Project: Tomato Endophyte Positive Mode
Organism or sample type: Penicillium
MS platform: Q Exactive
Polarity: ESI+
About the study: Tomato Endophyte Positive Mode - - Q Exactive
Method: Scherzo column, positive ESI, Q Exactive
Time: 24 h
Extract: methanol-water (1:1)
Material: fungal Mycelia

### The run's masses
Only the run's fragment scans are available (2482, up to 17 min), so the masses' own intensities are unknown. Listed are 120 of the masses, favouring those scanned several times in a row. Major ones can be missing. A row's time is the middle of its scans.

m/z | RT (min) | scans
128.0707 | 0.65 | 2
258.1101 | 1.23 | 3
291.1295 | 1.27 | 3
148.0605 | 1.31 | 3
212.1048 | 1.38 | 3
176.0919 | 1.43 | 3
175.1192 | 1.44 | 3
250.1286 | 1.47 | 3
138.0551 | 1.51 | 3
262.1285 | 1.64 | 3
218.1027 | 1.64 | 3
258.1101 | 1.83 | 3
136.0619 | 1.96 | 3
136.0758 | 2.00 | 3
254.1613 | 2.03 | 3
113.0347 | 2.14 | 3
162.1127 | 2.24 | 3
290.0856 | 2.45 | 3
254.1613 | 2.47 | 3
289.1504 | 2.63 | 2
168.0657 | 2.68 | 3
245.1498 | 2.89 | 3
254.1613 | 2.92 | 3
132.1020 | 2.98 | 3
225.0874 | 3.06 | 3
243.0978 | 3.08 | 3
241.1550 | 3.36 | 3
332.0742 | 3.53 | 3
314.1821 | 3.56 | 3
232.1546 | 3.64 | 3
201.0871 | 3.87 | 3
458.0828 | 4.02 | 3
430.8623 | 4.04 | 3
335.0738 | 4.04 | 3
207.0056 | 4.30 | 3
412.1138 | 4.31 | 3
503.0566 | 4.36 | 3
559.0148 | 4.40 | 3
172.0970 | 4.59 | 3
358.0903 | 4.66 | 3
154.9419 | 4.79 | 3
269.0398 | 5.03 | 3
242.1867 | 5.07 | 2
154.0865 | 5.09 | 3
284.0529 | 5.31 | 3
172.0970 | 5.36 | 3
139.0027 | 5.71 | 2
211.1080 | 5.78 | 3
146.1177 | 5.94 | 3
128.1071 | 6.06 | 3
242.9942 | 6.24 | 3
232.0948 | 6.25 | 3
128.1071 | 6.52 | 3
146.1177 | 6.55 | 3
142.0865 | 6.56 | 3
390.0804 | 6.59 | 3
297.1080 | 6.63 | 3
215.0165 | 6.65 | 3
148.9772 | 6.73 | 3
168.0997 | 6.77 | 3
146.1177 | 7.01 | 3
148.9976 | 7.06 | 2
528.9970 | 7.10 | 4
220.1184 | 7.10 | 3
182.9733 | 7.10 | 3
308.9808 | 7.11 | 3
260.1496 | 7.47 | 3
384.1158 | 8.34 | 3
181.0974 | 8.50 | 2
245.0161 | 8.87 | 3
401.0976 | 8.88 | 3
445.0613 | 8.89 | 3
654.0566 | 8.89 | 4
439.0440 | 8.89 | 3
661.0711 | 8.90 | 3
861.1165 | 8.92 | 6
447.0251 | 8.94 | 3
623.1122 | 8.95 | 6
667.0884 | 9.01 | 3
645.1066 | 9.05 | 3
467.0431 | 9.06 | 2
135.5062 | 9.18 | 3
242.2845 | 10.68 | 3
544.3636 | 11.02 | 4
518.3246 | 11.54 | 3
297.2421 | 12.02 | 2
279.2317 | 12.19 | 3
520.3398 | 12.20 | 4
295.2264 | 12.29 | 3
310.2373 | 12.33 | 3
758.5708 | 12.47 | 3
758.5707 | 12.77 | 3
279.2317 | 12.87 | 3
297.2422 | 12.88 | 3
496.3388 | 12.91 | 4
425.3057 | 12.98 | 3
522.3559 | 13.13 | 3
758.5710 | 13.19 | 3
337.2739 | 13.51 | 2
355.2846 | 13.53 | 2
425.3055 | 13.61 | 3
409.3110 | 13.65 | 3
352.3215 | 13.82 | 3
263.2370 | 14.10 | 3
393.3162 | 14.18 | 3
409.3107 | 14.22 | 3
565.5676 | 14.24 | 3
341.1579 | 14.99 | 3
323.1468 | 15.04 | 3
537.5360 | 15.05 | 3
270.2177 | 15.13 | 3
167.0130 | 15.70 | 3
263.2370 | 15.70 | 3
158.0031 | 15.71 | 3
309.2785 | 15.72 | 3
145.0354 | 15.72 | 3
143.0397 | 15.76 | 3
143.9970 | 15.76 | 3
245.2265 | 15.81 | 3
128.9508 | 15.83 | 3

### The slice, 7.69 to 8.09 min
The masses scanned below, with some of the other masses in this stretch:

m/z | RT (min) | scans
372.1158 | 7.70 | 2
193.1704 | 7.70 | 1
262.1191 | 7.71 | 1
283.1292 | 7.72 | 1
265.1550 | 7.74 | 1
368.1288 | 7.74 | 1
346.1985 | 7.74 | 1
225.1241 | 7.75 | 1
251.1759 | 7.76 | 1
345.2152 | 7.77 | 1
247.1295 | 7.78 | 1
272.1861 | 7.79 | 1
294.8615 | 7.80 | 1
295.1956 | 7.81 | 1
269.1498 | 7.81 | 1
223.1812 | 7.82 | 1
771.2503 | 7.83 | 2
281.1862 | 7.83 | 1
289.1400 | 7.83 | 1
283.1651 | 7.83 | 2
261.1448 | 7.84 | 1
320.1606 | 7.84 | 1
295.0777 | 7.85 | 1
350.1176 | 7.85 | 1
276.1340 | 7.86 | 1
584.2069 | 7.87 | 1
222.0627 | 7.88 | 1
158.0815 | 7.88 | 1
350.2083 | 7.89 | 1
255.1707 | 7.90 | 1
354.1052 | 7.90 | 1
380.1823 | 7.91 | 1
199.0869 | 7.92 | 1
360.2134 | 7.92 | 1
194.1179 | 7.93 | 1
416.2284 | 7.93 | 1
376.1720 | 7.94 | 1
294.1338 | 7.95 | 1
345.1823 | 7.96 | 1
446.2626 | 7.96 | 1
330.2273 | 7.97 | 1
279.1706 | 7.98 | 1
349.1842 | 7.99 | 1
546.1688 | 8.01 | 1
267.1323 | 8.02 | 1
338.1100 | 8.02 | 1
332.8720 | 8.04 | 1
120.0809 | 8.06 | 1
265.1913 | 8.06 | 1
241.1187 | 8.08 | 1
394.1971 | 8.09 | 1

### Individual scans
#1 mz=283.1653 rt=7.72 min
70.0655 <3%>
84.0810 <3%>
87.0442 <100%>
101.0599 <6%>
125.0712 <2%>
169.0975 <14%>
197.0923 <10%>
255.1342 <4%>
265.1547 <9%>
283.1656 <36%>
Assigned product ions: 197.0923 C9H13N2O3+, 169.0975 C8H13N2O2+, 87.0442 C4H7O2+. Tentative composition C14H23N2O4+.

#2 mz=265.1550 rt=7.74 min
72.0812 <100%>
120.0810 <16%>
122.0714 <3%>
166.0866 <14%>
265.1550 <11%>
Peaks explained: 166.0866 C9H12NO2+, 120.0810 C8H10N+, 72.0812 C4H10N+. [M+H]+ of C14H20N2O3; probably Valylphenylalanine, CC(C)C(N)C(=O)NC(Cc1ccccc1)C(=O)O or a near isomer. Likely class: Carboxylic acids and derivatives.

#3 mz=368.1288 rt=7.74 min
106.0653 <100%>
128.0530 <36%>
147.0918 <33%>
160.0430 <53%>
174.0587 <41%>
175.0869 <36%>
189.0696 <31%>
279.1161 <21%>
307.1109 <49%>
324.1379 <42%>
Fragment formulas: 324.1379 C15H22N3O3S+, 307.1109 C15H19N2O3S+, 174.0587 C7H12NO2S+, 160.0430 C6H10NO2S+, 128.0530 C6H10NS+, 106.0653 C7H8N+. Tentatively CC1(C)SC(C(NC(=O)C(N)c2ccccc2)C(=O)O)NC1C(=O)O or a related isomer (C16H21N3O5S, [M+H]+). Likely class: Carboxylic acids and derivatives.

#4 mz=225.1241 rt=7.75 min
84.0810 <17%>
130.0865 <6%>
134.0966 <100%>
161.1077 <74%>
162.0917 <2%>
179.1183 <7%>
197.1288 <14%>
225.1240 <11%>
Assigned product ions: 161.1077 C10H13N2+, 134.0966 C9H12N+. Ion formula C11H17N2O3+; adduct and structure open. Likely class: Carboxylic acids and derivatives.

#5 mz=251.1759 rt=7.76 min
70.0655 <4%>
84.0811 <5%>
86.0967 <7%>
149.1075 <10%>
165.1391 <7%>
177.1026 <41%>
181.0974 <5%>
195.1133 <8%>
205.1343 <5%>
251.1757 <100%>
Assigned product ions: 177.1026 C10H13N2O+, 149.1075 C9H13N2+. Tentative composition C14H23N2O2+.

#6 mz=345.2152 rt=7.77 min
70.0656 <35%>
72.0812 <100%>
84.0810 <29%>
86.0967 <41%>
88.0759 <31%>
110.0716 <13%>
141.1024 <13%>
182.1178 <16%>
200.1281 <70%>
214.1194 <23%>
Assigned product ions: 200.1281 C10H18NO3+, 72.0812 C4H10N+. Ion C15H29N4O5+, likely [M+H]+ of C15H28N4O5; structure open.
Candidates for C15H28N4O5 [M+H]+, with the chance of each: Val-Asn-Ile, CCC(C)C(NC(=O)C(CC(N)=O)NC(=O)C(N)C(C)C)C(=O)O, p=0.15 | none of these, p=0.85

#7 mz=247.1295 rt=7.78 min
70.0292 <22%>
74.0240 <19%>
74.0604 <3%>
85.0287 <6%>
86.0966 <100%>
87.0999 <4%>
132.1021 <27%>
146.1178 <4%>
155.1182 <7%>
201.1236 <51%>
Assigned ions: 201.1236 C9H17N2O3+, 132.1021 C6H14NO2+, 86.0966 C5H12N+. Ion formula C10H19N2O5+; adduct and structure open.

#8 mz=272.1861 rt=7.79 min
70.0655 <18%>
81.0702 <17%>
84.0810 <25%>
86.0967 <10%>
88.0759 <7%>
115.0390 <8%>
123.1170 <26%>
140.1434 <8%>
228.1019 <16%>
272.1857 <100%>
Assigned product ions: 123.1170 C9H15+, 84.0810 C5H10N+, 81.0702 C6H9+, 70.0655 C4H8N+. Tentatively CC1(C)CC(OC(=O)CCCC(=O)O)CC(C)(C)N1 (C14H25NO4, [M+H]+).
Candidates for C14H25NO4 [M+H]+, with the chance of each: CC1(C)CC(OC(=O)CCCC(=O)O)CC(C)(C)N1, p=0.60 | CC(CC(=O)OC1CC(C)(C)NC(C)(C)C1)C(=O)O, p=0.04 | COC(=O)CCC(=O)OC1CC(C)(C)NC(C)(C)C1, p=0.03 | none of these, p=0.33

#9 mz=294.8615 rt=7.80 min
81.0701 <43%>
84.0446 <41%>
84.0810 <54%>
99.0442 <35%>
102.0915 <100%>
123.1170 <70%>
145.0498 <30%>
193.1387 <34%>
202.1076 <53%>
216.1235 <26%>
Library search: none. No formula scored well. Small ions: 84.0810 C5H10N+, 84.0446 C4H6NO+, 81.0701 C6H9+.

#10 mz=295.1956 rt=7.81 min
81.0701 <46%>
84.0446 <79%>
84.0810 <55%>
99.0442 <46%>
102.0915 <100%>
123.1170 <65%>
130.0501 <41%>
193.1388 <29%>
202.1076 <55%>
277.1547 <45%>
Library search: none. No formula scored well. Small ions: 123.1170 C9H15+, 84.0810 C5H10N+, 84.0446 C4H6NO+, 81.0701 C6H9+.

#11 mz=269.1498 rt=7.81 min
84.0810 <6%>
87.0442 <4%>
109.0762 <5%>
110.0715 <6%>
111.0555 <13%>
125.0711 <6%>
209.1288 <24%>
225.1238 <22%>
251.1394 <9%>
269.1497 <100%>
Assigned ions: 251.1394 C13H19N2O3+, 225.1238 C11H17N2O3+, 209.1288 C11H17N2O2+, 111.0555 C5H7N2O+. Tentative composition C13H21N2O4+.

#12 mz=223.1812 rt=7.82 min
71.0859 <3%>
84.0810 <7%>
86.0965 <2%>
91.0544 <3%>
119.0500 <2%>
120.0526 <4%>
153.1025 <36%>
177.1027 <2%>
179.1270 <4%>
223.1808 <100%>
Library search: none. Ranked ion formulas (unconfirmed): C13H23N2O+, score 0.26. Small ions: 153.1025 C8H13N2O+, 91.0544 C7H7+, 86.0965 C5H12N+, 84.0810 C5H10N+, 71.0859 C5H11+.

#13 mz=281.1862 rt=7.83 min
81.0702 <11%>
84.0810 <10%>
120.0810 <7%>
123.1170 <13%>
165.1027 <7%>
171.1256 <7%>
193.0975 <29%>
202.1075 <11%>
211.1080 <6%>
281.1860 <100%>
Fragment formulas: 193.0975 C10H13N2O2+, 123.1170 C9H15+, 81.0702 C6H9+. Tentative composition C15H25N2O3+.

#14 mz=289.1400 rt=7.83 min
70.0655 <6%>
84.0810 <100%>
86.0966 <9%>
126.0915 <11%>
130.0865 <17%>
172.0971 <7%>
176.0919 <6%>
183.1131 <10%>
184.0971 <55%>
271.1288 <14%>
Fragments: 271.1288 C12H19N2O5+, 184.0971 C9H14NO3+, 183.1131 C9H15N2O2+, 130.0865 C6H12NO2+, 126.0915 C7H12NO+, 84.0810 C5H10N+. Ion C12H21N2O6+, likely [M+H]+ of C12H20N2O6; structure open. Likely class: Carboxylic acids and derivatives.
Candidates for C12H20N2O6 [M+H]+, with the chance of each: CC(=O)NC(CCCCNC(=O)CCC(=O)O)C(=O)O (in silico), p=0.17 | 6-acetamido-2-(3-carboxypropanoylamino)hexanoic acid, CC(=O)NCCCCC(NC(=O)CCC(=O)O)C(=O)O (in silico), p=0.04 | none of these, p=0.79

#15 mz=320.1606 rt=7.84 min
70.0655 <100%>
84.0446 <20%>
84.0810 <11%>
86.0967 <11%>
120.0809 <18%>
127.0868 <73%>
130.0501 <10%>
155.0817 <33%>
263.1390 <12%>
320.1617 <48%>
Fragment formulas: 263.1390 C14H19N2O3+, 155.0817 C7H11N2O2+, 127.0868 C6H11N2O+, 120.0809 C8H10N+, 84.0446 C4H6NO+, 70.0655 C4H8N+. Tentatively Gly-Phe-Pro, NCC(=O)NC(Cc1ccccc1)C(=O)N1CCCC1C(=O)O or a related isomer (C16H21N3O4, [M+H]+).
Candidates for C16H21N3O4 [M+H]+, with the chance of each: Gly-Phe-Pro, NCC(=O)NC(Cc1ccccc1)C(=O)N1CCCC1C(=O)O, p=0.34 | Gly-Pro-Phe, NCC(=O)N1CCCC1C(=O)NC(Cc1ccccc1)C(=O)O, p=0.15 | none of these, p=0.51

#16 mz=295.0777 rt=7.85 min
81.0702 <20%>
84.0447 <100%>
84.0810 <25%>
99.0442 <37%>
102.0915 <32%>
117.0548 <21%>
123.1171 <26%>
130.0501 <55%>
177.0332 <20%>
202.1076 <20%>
Tentative composition C10H19N2O4S2+. This spectrum alone may not be enough to confirm it.
Candidates for C10H18N2O4S2 [M+H]+, with the chance of each: CCC(C)C1=NC(C(=O)NCCS(=O)(=O)O)CS1, p=0.21 | none of these, p=0.79

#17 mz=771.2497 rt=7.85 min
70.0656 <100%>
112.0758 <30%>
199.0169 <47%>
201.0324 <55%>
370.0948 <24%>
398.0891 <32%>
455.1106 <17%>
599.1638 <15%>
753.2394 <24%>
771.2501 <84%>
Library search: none. No formula scored well. Mass differences fit H2O to 753.2394. Small ions: 112.0758 C6H10NO+, 70.0656 C4H8N+.

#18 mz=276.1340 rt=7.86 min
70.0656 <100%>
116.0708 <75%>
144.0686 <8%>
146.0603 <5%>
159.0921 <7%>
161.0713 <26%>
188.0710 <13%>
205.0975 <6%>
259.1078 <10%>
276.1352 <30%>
Ion C14H18N3O3+, likely [M+H]+ of C14H17N3O3; structure open. Likely class: Carboxylic acids and derivatives.

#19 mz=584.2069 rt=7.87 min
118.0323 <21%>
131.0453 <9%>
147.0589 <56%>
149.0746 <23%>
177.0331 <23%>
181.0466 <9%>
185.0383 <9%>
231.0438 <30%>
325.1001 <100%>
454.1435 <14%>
Fragments: 149.0746 C5H13N2OS+, 147.0589 C5H11N2OS+. Ion C21H38N5O10S2+, likely [M+H]+ of C21H37N5O10S2; structure open.
Candidates for C21H37N5O10S2 [M+H]+, with the chance of each: CC(C)(CO)C(O)C(=O)NCCC(=O)NCCSSCC(NC(=O)CCC(N)C(=O)O)C(=O)NCC(=O)O (in silico), p=0.23 | none of these, p=0.77

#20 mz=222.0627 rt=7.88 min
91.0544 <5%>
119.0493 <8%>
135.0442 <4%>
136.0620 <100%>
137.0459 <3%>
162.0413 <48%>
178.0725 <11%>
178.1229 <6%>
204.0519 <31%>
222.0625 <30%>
Assigned product ions: 162.0413 C6H4N5O+, 136.0620 C5H6N5+. Ion formula C8H8N5O3+; adduct and structure open. Likely class: Imidazopyrimidines.

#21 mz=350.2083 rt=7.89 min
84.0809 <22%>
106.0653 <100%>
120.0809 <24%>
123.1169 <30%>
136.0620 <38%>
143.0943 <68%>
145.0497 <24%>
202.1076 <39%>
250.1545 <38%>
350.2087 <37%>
Ion C18H28N3O4+, likely [M+H]+ of C18H27N3O4; structure open. A better scan would help confirm this.
Candidates for C18H27N3O4 [M+H]+, with the chance of each: Phe-Ile-Ala, CCC(C)C(NC(=O)C(N)Cc1ccccc1)C(=O)NC(C)C(=O)O, p=0.05 | Leu-Phe-Ala, CC(C)CC(N)C(=O)NC(Cc1ccccc1)C(=O)NC(C)C(=O)O, p=0.04 | Ile-Phe-Ala, CCC(C)C(N)C(=O)NC(Cc1ccccc1)C(=O)NC(C)C(=O)O, p=0.03 | none of these, p=0.88

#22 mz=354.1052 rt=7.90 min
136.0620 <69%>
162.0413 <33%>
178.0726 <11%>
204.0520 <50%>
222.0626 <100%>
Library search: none. Ranked ion formulas (unconfirmed): C13H16N5O7+, score 0.71. If right, neutral C13H15N5O7, [M+H]+. If C13H16N5O7+: peaks explained: 222.0626 C8H8N5O3+, 204.0520 C8H6N5O2+, 162.0413 C6H4N5O+, 136.0620 C5H6N5+. Mass differences fit C5H8O4 to 222.0626, C6H8O6 to 178.0726.

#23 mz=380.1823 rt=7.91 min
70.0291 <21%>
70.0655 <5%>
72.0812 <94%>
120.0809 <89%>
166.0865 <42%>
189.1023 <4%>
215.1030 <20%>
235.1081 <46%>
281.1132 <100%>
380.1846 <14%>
Peaks explained: 281.1132 C13H17N2O5+, 235.1081 C12H15N2O3+, 120.0809 C8H10N+, 72.0812 C4H10N+. Tentatively Val-Asp-Phe, CC(C)C(N)C(=O)NC(CC(=O)O)C(=O)NC(Cc1ccccc1)C(=O)O or a related isomer (C18H25N3O6, [M+H]+). Likely class: Polypeptides.

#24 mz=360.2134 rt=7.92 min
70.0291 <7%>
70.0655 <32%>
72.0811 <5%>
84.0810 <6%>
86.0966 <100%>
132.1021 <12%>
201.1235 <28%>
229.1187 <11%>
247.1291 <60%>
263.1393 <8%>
Assigned product ions: 247.1291 C10H19N2O5+, 229.1187 C10H17N2O4+, 201.1235 C9H17N2O3+, 132.1021 C6H14NO2+, 86.0966 C5H12N+, 70.0655 C4H8N+. Ion C16H30N3O6+, likely [M+H]+ of C16H29N3O6; structure open.
Candidates for C16H29N3O6 [M+H]+, with the chance of each: Ile-Asp-Ile, CCC(C)C(N)C(=O)NC(CC(=O)O)C(=O)NC(C(=O)O)C(C)CC, p=0.13 | Leu-Asp-Ile, CCC(C)C(NC(=O)C(CC(=O)O)NC(=O)C(N)CC(C)C)C(=O)O, p=0.08 | Ile-Asp-Leu, CCC(C)C(N)C(=O)NC(CC(=O)O)C(=O)NC(CC(C)C)C(=O)O, p=0.06 | Leu-Asp-Leu, CC(C)CC(N)C(=O)NC(CC(=O)O)C(=O)NC(CC(C)C)C(=O)O, p=0.06 | none of these, p=0.67

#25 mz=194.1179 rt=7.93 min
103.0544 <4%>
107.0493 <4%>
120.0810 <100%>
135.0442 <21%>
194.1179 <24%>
Fragment formulas: 135.0442 C8H7O2+, 120.0810 C8H10N+. Tentatively Ethyl L-phenylalanate, CCOC(=O)C(N)Cc1ccccc1 (C11H15NO2, [M+H]+).
Candidates for C11H15NO2 [M+H]+, with the chance of each: Ethyl L-phenylalanate, CCOC(=O)C(N)Cc1ccccc1, p=0.62 | none of these, p=0.38

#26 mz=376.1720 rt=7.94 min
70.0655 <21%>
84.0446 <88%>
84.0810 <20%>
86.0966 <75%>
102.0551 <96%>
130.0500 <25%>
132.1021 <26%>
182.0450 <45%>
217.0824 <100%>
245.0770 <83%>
Assigned product ions: 245.0770 C9H13N2O6+, 217.0824 C8H13N2O5+, 182.0450 C8H8NO4+, 102.0551 C4H8NO2+, 86.0966 C5H12N+, 84.0446 C4H6NO+. Ion C15H26N3O8+, likely [M+H]+ of C15H25N3O8; structure open.
Candidates for C15H25N3O8 [M+H]+, with the chance of each: Asp-Glu-Ile, CCC(C)C(NC(=O)C(CCC(=O)O)NC(=O)C(N)CC(=O)O)C(=O)O, p=0.09 | Asp-Glu-Leu, CC(C)CC(NC(=O)C(CCC(=O)O)NC(=O)C(N)CC(=O)O)C(=O)O, p=0.08 | none of these, p=0.83

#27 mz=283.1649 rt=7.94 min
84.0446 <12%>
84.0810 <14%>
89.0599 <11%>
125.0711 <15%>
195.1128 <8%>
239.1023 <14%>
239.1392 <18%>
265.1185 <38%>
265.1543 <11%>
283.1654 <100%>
Tentative composition C14H23N2O4+. This spectrum alone may not be enough to confirm it.

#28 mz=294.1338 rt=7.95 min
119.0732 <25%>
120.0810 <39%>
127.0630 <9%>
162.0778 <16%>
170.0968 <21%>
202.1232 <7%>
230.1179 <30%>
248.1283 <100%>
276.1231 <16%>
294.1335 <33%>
Assigned product ions: 276.1231 C15H18NO4+, 248.1283 C14H18NO3+, 230.1179 C14H16NO2+, 202.1232 C13H16NO+, 170.0968 C12H12N+, 120.0810 C8H10N+. Ion C15H20NO5+, likely [M+H]+ of C15H19NO5; structure open. Likely class: Carboxylic acids and derivatives.

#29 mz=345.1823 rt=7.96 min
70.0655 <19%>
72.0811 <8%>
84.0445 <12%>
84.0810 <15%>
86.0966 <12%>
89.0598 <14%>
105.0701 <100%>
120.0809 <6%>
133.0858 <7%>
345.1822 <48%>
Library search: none. Ranked ion formulas (unconfirmed): C19H25N2O4+, score 0.14. Small ions: 105.0701 C8H9+, 89.0598 C4H9O2+, 86.0966 C5H12N+, 84.0810 C5H10N+, 70.0655 C4H8N+.

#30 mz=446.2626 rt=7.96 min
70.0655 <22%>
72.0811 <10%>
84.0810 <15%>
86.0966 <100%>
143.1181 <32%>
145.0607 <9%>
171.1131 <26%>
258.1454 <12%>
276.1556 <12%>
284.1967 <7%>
Ion C19H36N5O7+, likely [M+H]+ of C19H35N5O7; structure open. Likely class: Polypeptides.

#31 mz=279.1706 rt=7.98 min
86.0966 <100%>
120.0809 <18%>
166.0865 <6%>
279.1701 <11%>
Assigned ions: 166.0865 C9H12NO2+, 120.0809 C8H10N+, 86.0966 C5H12N+. Tentatively H-Leu-Phe-OH, CC(C)CC(N)C(=O)NC(Cc1ccccc1)C(=O)O or a related isomer (C15H22N2O3, [M+H]+). Likely class: Carboxylic acids and derivatives.

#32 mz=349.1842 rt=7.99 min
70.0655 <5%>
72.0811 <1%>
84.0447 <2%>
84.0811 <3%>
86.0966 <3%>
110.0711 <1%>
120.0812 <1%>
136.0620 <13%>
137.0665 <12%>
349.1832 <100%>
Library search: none. No formula scored well. Small ions: 136.0620 C5H6N5+, 86.0966 C5H12N+, 84.0811 C5H10N+, 84.0447 C4H6NO+, 70.0655 C4H8N+.

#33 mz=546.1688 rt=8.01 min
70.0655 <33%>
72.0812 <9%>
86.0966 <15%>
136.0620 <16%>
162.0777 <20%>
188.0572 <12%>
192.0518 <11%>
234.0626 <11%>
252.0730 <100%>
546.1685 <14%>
Assigned ions: 252.0730 C9H10N5O4+, 162.0777 C7H8N5+, 70.0655 C4H8N+. Ion C20H28N5O13+, likely [M+H]+ of C20H27N5O13; structure open. Likely class: Purine nucleosides.
Candidates for C20H27N5O13 [M+H]+, with the chance of each: O=C(O)CC(Nc1ncnc2c1ncn2C1OC(CO)C(OC2OC(CO)C(O)C(O)C2O)C1O)C(=O)O (in silico), p=0.08 | O=C(O)CC(Nc1ncnc2c1ncn2C1OC(CO)C(O)C1OC1OC(CO)C(O)C(O)C1O)C(=O)O (in silico), p=0.05 | O=C(O)CC(Nc1ncnc2c1ncn2C1OC(COC2OC(CO)C(O)C(O)C2O)C(O)C1O)C(=O)O (in silico), p=0.05 | none of these, p=0.82

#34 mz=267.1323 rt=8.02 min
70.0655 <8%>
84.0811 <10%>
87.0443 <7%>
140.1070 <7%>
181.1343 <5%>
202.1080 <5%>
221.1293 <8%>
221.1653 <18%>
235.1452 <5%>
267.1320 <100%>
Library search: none. No formula scored well. Small ions: 140.1070 C8H14NO+, 87.0443 C4H7O2+, 84.0811 C5H10N+, 70.0655 C4H8N+.

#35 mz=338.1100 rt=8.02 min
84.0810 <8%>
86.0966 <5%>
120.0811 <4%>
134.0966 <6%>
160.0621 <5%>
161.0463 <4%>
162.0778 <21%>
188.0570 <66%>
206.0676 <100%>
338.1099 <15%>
Fragments: 206.0676 C8H8N5O2+, 188.0570 C8H6N5O+, 162.0778 C7H8N5+, 84.0810 C5H10N+. Ion C13H16N5O6+, likely [M+H]+ of C13H15N5O6; structure open. Likely class: Purine nucleosides.
Candidates for C13H15N5O6 [M+H]+, with the chance of each: O=C(O)C=CNc1ncnc2c1ncn2C1OC(CO)C(O)C1O (in silico), p=0.07 | Nc1nc(C=CC(=O)O)nc2c1ncn2C1OC(CO)C(O)C1O (in silico), p=0.04 | none of these, p=0.89

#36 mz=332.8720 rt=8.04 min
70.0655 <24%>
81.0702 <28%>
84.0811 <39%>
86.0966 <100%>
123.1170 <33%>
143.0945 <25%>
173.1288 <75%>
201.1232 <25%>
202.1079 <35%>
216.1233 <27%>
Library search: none. No formula scored well. Small ions: 123.1170 C9H15+, 86.0966 C5H12N+, 84.0811 C5H10N+, 81.0702 C6H9+, 70.0655 C4H8N+.

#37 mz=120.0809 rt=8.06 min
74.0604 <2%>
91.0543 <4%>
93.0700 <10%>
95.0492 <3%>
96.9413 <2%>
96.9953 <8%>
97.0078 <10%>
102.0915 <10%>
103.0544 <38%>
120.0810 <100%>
Ion formula C8H10N+; adduct and structure open. A better scan would help confirm this.

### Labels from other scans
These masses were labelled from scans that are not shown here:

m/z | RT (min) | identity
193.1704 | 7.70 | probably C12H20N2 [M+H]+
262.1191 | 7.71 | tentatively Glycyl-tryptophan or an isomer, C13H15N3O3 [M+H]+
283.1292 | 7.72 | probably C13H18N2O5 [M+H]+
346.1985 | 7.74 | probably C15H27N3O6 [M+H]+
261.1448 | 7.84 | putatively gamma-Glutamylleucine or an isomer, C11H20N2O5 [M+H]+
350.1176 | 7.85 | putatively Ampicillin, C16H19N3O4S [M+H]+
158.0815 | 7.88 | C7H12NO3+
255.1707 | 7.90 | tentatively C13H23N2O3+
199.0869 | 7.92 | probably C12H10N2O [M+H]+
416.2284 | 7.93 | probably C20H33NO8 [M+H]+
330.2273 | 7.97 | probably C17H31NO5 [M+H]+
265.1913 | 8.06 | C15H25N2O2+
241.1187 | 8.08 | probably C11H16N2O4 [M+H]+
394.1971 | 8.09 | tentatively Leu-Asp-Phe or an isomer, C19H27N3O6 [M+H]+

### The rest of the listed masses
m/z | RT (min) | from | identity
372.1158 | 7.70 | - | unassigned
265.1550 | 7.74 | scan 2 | likely Valylphenylalanine or an isomer, C14H20N2O3 [M+H]+
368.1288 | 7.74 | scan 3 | tentatively CC1(C)SC(C(NC(=O)C(N)c2ccccc2)C(=O)O)NC1C(=O)O or an isomer, C16H21N3O5S [M+H]+
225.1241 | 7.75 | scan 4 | C11H17N2O3+
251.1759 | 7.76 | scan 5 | tentatively C14H23N2O2+
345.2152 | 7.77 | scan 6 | probably C15H28N4O5 [M+H]+
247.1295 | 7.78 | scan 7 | C10H19N2O5+
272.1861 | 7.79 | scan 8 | tentatively CC1(C)CC(OC(=O)CCCC(=O)O)CC(C)(C)N1, C14H25NO4 [M+H]+
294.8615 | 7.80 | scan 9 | unassigned
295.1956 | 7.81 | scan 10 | unassigned
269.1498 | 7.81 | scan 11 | tentatively C13H21N2O4+
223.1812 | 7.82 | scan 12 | unassigned
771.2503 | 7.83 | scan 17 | unassigned
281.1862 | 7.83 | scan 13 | tentatively C15H25N2O3+
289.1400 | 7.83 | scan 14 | probably C12H20N2O6 [M+H]+
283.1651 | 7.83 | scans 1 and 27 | tentatively C14H23N2O4+
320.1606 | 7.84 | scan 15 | tentatively Gly-Phe-Pro or an isomer, C16H21N3O4 [M+H]+
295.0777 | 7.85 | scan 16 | tentatively C10H19N2O4S2+
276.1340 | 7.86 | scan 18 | probably C14H17N3O3 [M+H]+
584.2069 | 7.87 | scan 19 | probably C21H37N5O10S2 [M+H]+
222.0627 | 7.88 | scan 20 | C8H8N5O3+
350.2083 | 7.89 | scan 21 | probably C18H27N3O4 [M+H]+
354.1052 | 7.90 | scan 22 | unassigned
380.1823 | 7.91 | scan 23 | tentatively Val-Asp-Phe or an isomer, C18H25N3O6 [M+H]+
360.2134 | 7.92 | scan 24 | probably C16H29N3O6 [M+H]+
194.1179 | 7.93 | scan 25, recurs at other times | tentatively Ethyl L-phenylalanate, C11H15NO2 [M+H]+ (perhaps background, or a peak's tail)
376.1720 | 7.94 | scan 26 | probably C15H25N3O8 [M+H]+
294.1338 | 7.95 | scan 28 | probably C15H19NO5 [M+H]+
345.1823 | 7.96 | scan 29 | unassigned
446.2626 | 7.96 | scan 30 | probably C19H35N5O7 [M+H]+
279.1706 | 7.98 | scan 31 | tentatively H-Leu-Phe-OH or an isomer, C15H22N2O3 [M+H]+
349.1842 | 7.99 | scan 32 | unassigned
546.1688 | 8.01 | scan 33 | probably C20H27N5O13 [M+H]+
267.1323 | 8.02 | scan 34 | unassigned
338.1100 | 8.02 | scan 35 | probably C13H15N5O6 [M+H]+
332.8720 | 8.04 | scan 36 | unassigned
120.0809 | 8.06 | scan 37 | probably C8H10N+